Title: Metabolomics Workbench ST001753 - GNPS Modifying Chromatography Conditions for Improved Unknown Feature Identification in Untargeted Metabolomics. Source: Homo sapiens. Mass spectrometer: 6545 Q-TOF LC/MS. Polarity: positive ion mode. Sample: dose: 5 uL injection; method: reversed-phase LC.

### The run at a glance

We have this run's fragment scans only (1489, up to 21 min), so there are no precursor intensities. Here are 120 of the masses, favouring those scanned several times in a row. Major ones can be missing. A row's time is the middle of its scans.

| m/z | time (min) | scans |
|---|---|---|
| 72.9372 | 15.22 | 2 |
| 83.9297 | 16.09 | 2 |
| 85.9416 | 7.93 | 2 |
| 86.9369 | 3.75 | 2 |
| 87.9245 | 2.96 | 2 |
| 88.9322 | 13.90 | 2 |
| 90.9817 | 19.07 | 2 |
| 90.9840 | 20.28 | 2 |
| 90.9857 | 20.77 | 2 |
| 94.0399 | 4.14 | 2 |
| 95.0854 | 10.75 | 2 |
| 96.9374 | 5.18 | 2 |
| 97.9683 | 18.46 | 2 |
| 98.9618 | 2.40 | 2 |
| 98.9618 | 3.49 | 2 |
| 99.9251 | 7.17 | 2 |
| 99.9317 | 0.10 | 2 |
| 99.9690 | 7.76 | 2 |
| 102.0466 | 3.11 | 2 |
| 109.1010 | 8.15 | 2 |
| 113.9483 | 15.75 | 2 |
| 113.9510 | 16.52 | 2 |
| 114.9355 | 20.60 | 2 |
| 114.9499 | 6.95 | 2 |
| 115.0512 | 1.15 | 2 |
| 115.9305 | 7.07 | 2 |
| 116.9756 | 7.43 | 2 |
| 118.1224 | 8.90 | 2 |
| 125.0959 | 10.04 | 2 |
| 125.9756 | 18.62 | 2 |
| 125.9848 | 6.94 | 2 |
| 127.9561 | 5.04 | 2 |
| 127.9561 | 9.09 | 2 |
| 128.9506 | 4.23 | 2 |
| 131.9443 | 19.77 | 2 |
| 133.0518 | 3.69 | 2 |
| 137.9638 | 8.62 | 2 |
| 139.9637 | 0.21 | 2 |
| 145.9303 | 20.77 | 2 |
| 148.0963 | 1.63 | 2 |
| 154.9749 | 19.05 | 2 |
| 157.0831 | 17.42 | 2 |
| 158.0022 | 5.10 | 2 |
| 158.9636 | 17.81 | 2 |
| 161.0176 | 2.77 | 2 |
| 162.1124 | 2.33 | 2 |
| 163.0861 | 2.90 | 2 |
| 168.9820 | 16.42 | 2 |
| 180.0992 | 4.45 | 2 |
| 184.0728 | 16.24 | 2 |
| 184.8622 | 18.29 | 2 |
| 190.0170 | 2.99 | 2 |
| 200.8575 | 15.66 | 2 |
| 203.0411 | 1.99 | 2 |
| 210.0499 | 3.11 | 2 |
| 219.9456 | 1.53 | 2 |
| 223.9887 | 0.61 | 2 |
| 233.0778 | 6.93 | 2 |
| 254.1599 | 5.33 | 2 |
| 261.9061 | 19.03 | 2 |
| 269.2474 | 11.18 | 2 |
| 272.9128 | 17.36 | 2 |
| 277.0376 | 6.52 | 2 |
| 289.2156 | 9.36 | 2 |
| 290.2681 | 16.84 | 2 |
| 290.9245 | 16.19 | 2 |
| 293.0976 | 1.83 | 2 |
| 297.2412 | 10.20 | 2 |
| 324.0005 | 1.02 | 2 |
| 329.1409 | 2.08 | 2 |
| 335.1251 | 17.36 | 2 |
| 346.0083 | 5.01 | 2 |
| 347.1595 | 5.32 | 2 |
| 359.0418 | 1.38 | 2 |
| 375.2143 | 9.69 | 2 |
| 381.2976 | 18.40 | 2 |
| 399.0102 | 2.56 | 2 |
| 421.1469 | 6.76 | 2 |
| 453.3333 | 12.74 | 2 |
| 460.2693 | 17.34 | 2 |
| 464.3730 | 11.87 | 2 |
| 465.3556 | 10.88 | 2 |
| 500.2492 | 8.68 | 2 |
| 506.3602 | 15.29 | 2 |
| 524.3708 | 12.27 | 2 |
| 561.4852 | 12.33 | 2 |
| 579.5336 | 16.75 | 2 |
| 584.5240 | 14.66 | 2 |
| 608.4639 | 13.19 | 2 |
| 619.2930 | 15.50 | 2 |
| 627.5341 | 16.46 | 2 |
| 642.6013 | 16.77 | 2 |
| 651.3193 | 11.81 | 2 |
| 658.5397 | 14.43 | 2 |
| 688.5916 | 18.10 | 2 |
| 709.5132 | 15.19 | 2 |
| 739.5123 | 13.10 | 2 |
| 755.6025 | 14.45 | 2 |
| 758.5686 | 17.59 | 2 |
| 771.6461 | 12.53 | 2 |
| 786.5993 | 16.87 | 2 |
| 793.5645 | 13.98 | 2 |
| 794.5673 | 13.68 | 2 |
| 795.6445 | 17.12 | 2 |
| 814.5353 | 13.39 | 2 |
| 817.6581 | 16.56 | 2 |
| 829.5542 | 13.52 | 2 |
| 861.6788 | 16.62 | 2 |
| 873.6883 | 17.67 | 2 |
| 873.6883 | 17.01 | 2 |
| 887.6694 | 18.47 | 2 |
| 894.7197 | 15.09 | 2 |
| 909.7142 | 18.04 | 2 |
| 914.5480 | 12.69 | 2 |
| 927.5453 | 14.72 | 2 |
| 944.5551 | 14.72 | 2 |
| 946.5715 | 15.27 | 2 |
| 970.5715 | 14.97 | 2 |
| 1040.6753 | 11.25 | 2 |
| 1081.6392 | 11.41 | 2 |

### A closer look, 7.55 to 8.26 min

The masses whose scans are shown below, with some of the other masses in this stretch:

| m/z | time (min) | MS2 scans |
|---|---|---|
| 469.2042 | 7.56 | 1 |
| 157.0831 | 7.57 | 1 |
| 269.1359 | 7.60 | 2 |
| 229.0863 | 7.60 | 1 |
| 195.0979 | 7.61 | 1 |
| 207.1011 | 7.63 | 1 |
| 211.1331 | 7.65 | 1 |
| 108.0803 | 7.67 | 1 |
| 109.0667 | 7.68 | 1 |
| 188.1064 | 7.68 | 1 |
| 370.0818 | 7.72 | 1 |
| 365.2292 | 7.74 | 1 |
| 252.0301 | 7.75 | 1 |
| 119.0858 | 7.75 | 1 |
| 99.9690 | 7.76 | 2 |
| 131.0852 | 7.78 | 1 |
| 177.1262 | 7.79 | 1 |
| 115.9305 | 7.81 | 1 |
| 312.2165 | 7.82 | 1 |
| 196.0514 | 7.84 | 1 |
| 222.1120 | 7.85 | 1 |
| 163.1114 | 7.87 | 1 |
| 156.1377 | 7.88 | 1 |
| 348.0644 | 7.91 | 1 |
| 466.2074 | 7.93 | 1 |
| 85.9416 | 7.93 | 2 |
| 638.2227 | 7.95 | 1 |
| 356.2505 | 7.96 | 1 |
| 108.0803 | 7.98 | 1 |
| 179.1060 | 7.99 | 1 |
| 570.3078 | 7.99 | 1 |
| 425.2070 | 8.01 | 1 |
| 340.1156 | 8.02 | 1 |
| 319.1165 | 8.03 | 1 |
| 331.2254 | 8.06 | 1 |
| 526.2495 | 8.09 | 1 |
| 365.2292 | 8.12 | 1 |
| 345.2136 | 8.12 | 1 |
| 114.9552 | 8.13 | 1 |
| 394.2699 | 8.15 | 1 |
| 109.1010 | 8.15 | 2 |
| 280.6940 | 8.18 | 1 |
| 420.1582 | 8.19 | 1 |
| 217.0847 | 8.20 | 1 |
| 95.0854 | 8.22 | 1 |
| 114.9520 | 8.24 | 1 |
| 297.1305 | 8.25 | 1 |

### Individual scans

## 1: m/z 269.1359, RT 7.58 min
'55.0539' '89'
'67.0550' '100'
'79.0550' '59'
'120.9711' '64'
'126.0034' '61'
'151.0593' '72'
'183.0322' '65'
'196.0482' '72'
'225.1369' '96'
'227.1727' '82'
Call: Small ions: 79.0550 C6H7+, 67.0550 C5H7+, 55.0539 C4H7+. No formula scored well. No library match.

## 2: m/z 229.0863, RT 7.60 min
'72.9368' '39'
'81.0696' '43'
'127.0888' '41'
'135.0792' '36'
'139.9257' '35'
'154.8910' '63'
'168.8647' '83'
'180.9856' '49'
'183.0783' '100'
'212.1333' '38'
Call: Ion formula C14H13O3+; adduct and structure open. Some main peaks are unassigned, so the spectrum may be mixed.

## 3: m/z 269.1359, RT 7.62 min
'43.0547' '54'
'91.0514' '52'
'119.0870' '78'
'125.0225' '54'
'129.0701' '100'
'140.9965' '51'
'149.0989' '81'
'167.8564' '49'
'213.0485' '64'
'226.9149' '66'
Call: Small ions: 129.0701 C10H9+, 43.0547 C3H7+. No formula scored well. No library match.

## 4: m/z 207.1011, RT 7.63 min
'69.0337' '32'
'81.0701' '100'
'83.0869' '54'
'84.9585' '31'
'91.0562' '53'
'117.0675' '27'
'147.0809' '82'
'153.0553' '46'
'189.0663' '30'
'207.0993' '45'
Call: Ion formula C12H15O3+; adduct and structure open.

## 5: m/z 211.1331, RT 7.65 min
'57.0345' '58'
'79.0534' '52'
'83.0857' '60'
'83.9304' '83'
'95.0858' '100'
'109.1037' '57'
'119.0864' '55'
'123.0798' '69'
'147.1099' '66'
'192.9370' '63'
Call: Ion formula C12H19O3+; adduct and structure open. Some main peaks are unassigned, so the spectrum may be mixed.

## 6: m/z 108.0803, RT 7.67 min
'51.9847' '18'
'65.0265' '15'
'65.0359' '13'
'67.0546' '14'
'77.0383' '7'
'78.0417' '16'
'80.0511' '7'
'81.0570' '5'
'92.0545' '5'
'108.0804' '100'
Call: Ion formula probably C7H10N+.

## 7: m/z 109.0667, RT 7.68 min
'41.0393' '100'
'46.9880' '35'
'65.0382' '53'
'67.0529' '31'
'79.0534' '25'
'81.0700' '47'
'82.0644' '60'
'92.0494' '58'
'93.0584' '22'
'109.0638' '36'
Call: Small ions: 81.0700 C6H9+, 41.0393 C3H5+. No formula scored well. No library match.

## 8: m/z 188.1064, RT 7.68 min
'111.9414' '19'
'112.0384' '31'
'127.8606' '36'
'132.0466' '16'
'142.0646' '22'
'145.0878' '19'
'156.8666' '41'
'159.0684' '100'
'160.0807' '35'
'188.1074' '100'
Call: Ion formula probably C12H14NO+. Some main peaks are unassigned, so the spectrum may be mixed.

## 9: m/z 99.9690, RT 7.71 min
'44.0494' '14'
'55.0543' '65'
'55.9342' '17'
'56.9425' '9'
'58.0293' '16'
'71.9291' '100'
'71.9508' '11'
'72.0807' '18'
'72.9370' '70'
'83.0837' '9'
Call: No formula scored well. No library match.

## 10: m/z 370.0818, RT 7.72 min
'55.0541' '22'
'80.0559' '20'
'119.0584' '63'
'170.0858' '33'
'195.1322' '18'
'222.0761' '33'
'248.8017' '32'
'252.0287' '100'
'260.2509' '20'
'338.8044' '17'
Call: Ion formula probably C16H15F3N3O2S+.

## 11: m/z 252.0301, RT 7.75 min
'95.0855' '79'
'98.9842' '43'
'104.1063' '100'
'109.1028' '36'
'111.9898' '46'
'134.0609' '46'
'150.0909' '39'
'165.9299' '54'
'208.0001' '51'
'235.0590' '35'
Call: No formula scored well. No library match.

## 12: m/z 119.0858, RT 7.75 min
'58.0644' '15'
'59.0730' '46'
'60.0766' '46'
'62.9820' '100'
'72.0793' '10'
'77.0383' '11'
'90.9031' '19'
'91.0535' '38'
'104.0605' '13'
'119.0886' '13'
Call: Ion formula probably C9H11+. Possibly formed in the source. Some main peaks are unassigned, so the spectrum may be mixed.

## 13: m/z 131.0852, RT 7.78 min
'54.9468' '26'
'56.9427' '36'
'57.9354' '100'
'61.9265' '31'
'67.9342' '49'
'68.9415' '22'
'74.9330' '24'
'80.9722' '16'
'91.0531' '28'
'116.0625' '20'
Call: Ion formula probably C10H11+. Possibly formed in the source. Some main peaks are unassigned, so the spectrum may be mixed.

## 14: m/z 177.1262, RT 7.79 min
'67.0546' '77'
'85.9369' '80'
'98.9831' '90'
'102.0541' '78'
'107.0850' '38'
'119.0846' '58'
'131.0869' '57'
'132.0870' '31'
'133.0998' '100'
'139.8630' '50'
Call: Small ions: 107.0850 C8H11+, 67.0546 C5H7+. No formula scored well. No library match.

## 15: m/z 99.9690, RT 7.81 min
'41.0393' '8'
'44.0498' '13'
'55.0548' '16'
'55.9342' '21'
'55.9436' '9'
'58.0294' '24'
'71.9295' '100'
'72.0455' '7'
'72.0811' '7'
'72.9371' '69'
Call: No formula scored well. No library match.

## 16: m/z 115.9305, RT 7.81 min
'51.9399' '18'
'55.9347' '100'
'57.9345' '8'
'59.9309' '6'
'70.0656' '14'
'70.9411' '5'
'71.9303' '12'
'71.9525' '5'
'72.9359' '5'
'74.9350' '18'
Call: Reads as inorganic or metal-containing ion.

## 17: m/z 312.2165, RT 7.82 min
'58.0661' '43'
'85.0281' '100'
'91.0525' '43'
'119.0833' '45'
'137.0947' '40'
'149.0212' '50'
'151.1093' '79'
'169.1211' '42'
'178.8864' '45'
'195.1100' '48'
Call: Ion C17H30NO4+, likely [M+H]+ of C17H29NO4; structure open. Some main peaks are unassigned, so the spectrum may be mixed.

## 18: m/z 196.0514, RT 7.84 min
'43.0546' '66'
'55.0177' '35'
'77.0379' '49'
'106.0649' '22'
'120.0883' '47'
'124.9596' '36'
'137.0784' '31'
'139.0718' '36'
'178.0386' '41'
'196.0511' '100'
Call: Small ions: 106.0649 C7H8N+, 55.0177 C3H3O+, 43.0546 C3H7+. No formula scored well. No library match.

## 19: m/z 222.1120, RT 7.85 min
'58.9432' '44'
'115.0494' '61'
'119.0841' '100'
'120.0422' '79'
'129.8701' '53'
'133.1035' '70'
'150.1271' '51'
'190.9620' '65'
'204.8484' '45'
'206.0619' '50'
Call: Ion C12H16NO3+, likely [M+H]+ of C12H15NO3; structure open. Some main peaks are unassigned, so the spectrum may be mixed.

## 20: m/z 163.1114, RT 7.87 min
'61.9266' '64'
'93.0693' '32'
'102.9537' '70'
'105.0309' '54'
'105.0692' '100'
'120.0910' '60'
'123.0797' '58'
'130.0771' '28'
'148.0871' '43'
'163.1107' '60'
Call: Ion C11H15O+, likely [M+H]+ of C11H14O; structure open. Some main peaks are unassigned, so the spectrum may be mixed.

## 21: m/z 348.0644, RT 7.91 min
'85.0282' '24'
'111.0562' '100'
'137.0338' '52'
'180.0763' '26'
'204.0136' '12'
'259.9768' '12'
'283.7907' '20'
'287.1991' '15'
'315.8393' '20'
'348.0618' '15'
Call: Ion C15H14N3O5S+, likely [M+H]+ of C15H13N3O5S; structure open. Likely class: Benzothiazines.
Peaks:
  85.0282 = C4H5O2+
  111.0562 = C5H7N2O+
  137.0338 = C6H5N2O2+
  180.0763 = C8H10N3O2+
  348.0618 = C15H14N3O5S+ (precursor)
Chance of each structure for C15H13N3O5S [M+H]+:
  5'-Hydroxypiroxicam, CN1C(C(=O)Nc2ccc(O)cn2)=C(O)c2ccccc2S1(=O)=O: 49%
  something else: 51%

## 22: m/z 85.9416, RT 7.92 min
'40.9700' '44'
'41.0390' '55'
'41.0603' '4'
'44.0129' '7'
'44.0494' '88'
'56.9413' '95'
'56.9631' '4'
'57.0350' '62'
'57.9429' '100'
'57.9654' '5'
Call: No formula scored well. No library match.

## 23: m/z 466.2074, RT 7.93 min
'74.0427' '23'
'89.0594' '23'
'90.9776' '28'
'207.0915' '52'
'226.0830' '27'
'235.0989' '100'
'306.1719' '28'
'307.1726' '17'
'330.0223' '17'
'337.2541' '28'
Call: Small ions: 89.0594 C4H9O2+. Possible markers: 89.0594 (polyethylene glycol unit). No formula scored well. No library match.

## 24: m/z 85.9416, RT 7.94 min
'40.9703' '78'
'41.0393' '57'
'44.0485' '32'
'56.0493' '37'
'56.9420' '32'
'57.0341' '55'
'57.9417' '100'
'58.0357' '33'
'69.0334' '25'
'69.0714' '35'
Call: No formula scored well. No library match.

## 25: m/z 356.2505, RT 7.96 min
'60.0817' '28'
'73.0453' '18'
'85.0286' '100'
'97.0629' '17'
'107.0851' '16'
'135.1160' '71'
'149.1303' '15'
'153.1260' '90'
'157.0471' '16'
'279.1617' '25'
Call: Small ions: 107.0851 C8H11+, 85.0286 C4H5O2+, 60.0817 C3H10N+. Possible markers: 85.0286 (the acylcarnitine marker). No formula scored well. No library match.

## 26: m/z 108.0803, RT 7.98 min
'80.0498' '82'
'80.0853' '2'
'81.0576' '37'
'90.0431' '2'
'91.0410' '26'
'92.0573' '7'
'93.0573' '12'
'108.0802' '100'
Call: [M+H]+ of C7H9N; best candidate, uncertain: 4-Methylaniline, Cc1ccc(N)cc1.
Peaks:
  80.0498 = C5H6N+ (loss of C2H4)
  93.0573 = C6H7N+•
  108.0802 = C7H10N+ (precursor)
Chance of each structure for C7H9N [M+H]+:
  4-Methylaniline, Cc1ccc(N)cc1: 69%
  something else: 31%

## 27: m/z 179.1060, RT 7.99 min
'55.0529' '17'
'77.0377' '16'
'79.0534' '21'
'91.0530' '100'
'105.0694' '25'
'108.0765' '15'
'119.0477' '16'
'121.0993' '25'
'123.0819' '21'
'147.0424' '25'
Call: Ion formula probably C11H15O2+. The call may need more than this one scan.

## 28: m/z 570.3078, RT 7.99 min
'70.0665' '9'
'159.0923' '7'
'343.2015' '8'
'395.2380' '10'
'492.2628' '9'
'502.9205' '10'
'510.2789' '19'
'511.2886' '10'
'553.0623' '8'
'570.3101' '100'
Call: Losses from the precursor: C6H6 to 492.2628. No formula scored well. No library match.

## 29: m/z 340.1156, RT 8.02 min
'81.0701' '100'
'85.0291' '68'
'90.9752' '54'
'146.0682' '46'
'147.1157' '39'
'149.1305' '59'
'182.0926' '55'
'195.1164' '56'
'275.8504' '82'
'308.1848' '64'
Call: Small ions: 85.0291 C4H5O2+, 81.0701 C6H9+. No formula scored well. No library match.

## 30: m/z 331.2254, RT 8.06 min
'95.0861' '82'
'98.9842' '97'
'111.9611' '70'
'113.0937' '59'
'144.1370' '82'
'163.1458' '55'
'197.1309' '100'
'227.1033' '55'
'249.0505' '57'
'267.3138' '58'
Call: Small ions: 95.0861 C7H11+. No formula scored well. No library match.

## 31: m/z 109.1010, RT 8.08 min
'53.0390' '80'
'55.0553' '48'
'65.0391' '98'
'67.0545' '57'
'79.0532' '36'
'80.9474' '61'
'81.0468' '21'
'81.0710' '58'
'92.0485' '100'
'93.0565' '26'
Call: Ion formula C8H13+; adduct and structure open.
Peaks:
  53.0390 = C4H5+ (loss of C4H8)
  55.0553 = C4H7+ (loss of C4H6)
  65.0391 = C5H5+ (loss of C3H8)
  67.0545 = C5H7+ (loss of C3H6)
  79.0532 = C6H7+ (loss of C2H6)
  81.0710 = C6H9+ (loss of C2H4)

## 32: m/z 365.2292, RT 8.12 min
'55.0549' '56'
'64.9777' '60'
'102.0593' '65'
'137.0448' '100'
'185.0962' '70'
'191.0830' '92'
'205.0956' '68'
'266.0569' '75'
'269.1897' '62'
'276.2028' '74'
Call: Small ions: 55.0549 C4H7+. No formula scored well. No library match.

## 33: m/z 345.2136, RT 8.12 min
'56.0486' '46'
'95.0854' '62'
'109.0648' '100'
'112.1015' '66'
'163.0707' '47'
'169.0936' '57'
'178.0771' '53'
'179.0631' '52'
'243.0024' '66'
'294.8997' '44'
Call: Small ions: 95.0854 C7H11+, 56.0486 C3H6N+. No formula scored well. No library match.

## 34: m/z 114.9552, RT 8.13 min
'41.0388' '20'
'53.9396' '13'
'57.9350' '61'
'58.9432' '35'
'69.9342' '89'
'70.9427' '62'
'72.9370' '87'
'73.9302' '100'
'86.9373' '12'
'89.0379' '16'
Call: Reads as inorganic or metal-containing ion.

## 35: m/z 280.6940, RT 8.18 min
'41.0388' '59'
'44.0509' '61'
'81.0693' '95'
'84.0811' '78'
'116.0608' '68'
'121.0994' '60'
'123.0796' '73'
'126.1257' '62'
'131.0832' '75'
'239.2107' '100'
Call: Small ions: 41.0388 C3H5+. No formula scored well. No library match.

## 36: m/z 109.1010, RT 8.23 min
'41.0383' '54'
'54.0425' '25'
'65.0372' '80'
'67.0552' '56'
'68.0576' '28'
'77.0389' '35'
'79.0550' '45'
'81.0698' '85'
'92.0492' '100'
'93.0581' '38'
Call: Ion formula probably C8H13+.

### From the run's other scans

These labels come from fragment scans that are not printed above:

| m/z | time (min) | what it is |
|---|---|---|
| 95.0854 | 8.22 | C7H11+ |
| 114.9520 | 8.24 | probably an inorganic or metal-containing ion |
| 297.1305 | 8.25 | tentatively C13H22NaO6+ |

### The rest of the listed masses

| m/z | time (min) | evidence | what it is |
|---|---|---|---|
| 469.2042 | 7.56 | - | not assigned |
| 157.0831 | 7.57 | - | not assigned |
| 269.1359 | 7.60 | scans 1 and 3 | not assigned |
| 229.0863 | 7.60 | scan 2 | probably C14H13O3+ (the spectrum may be mixed) |
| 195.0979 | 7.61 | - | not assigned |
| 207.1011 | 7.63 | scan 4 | probably C12H15O3+ |
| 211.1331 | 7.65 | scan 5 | probably C12H19O3+ (the spectrum may be mixed) |
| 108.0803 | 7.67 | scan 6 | tentatively C7H10N+ |
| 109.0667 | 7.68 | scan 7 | not assigned |
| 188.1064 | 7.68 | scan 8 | tentatively C12H14NO+ (the spectrum may be mixed) |
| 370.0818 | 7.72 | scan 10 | tentatively C16H15F3N3O2S+ |
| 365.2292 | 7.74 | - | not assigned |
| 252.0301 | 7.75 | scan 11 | not assigned |
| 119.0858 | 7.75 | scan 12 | tentatively C9H11+ (the spectrum may be mixed) |
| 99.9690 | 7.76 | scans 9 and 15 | not assigned |
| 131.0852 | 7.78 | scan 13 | tentatively C10H11+ (the spectrum may be mixed) |
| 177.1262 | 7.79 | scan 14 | not assigned |
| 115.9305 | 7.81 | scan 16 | probably an inorganic or metal-containing ion |
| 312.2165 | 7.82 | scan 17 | probably C17H29NO4 [M+H]+ (the spectrum may be mixed) |
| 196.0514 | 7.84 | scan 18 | not assigned |
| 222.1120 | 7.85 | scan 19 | probably C12H15NO3 [M+H]+ (the spectrum may be mixed) |
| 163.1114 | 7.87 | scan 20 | probably C11H14O [M+H]+ (the spectrum may be mixed) |
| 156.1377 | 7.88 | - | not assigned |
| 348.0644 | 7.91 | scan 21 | probably C15H13N3O5S [M+H]+ |
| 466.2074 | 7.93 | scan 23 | not assigned |
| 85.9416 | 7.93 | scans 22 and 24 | not assigned |
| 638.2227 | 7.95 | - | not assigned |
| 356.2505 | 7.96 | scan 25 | not assigned |
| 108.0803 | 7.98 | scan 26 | tentatively 4-Methylaniline, C7H9N [M+H]+ |
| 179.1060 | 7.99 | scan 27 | tentatively C11H15O2+ |
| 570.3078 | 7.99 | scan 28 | not assigned |
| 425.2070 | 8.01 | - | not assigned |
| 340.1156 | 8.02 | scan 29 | not assigned |
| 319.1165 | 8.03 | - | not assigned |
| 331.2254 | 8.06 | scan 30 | not assigned |
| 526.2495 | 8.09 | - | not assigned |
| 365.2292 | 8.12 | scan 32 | not assigned |
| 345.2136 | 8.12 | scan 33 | not assigned |
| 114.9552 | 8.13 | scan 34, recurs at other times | probably an inorganic or metal-containing ion (perhaps background, or a peak's tail) |
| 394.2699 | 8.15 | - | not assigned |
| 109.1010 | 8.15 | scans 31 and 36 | C8H13+ |
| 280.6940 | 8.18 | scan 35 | not assigned |
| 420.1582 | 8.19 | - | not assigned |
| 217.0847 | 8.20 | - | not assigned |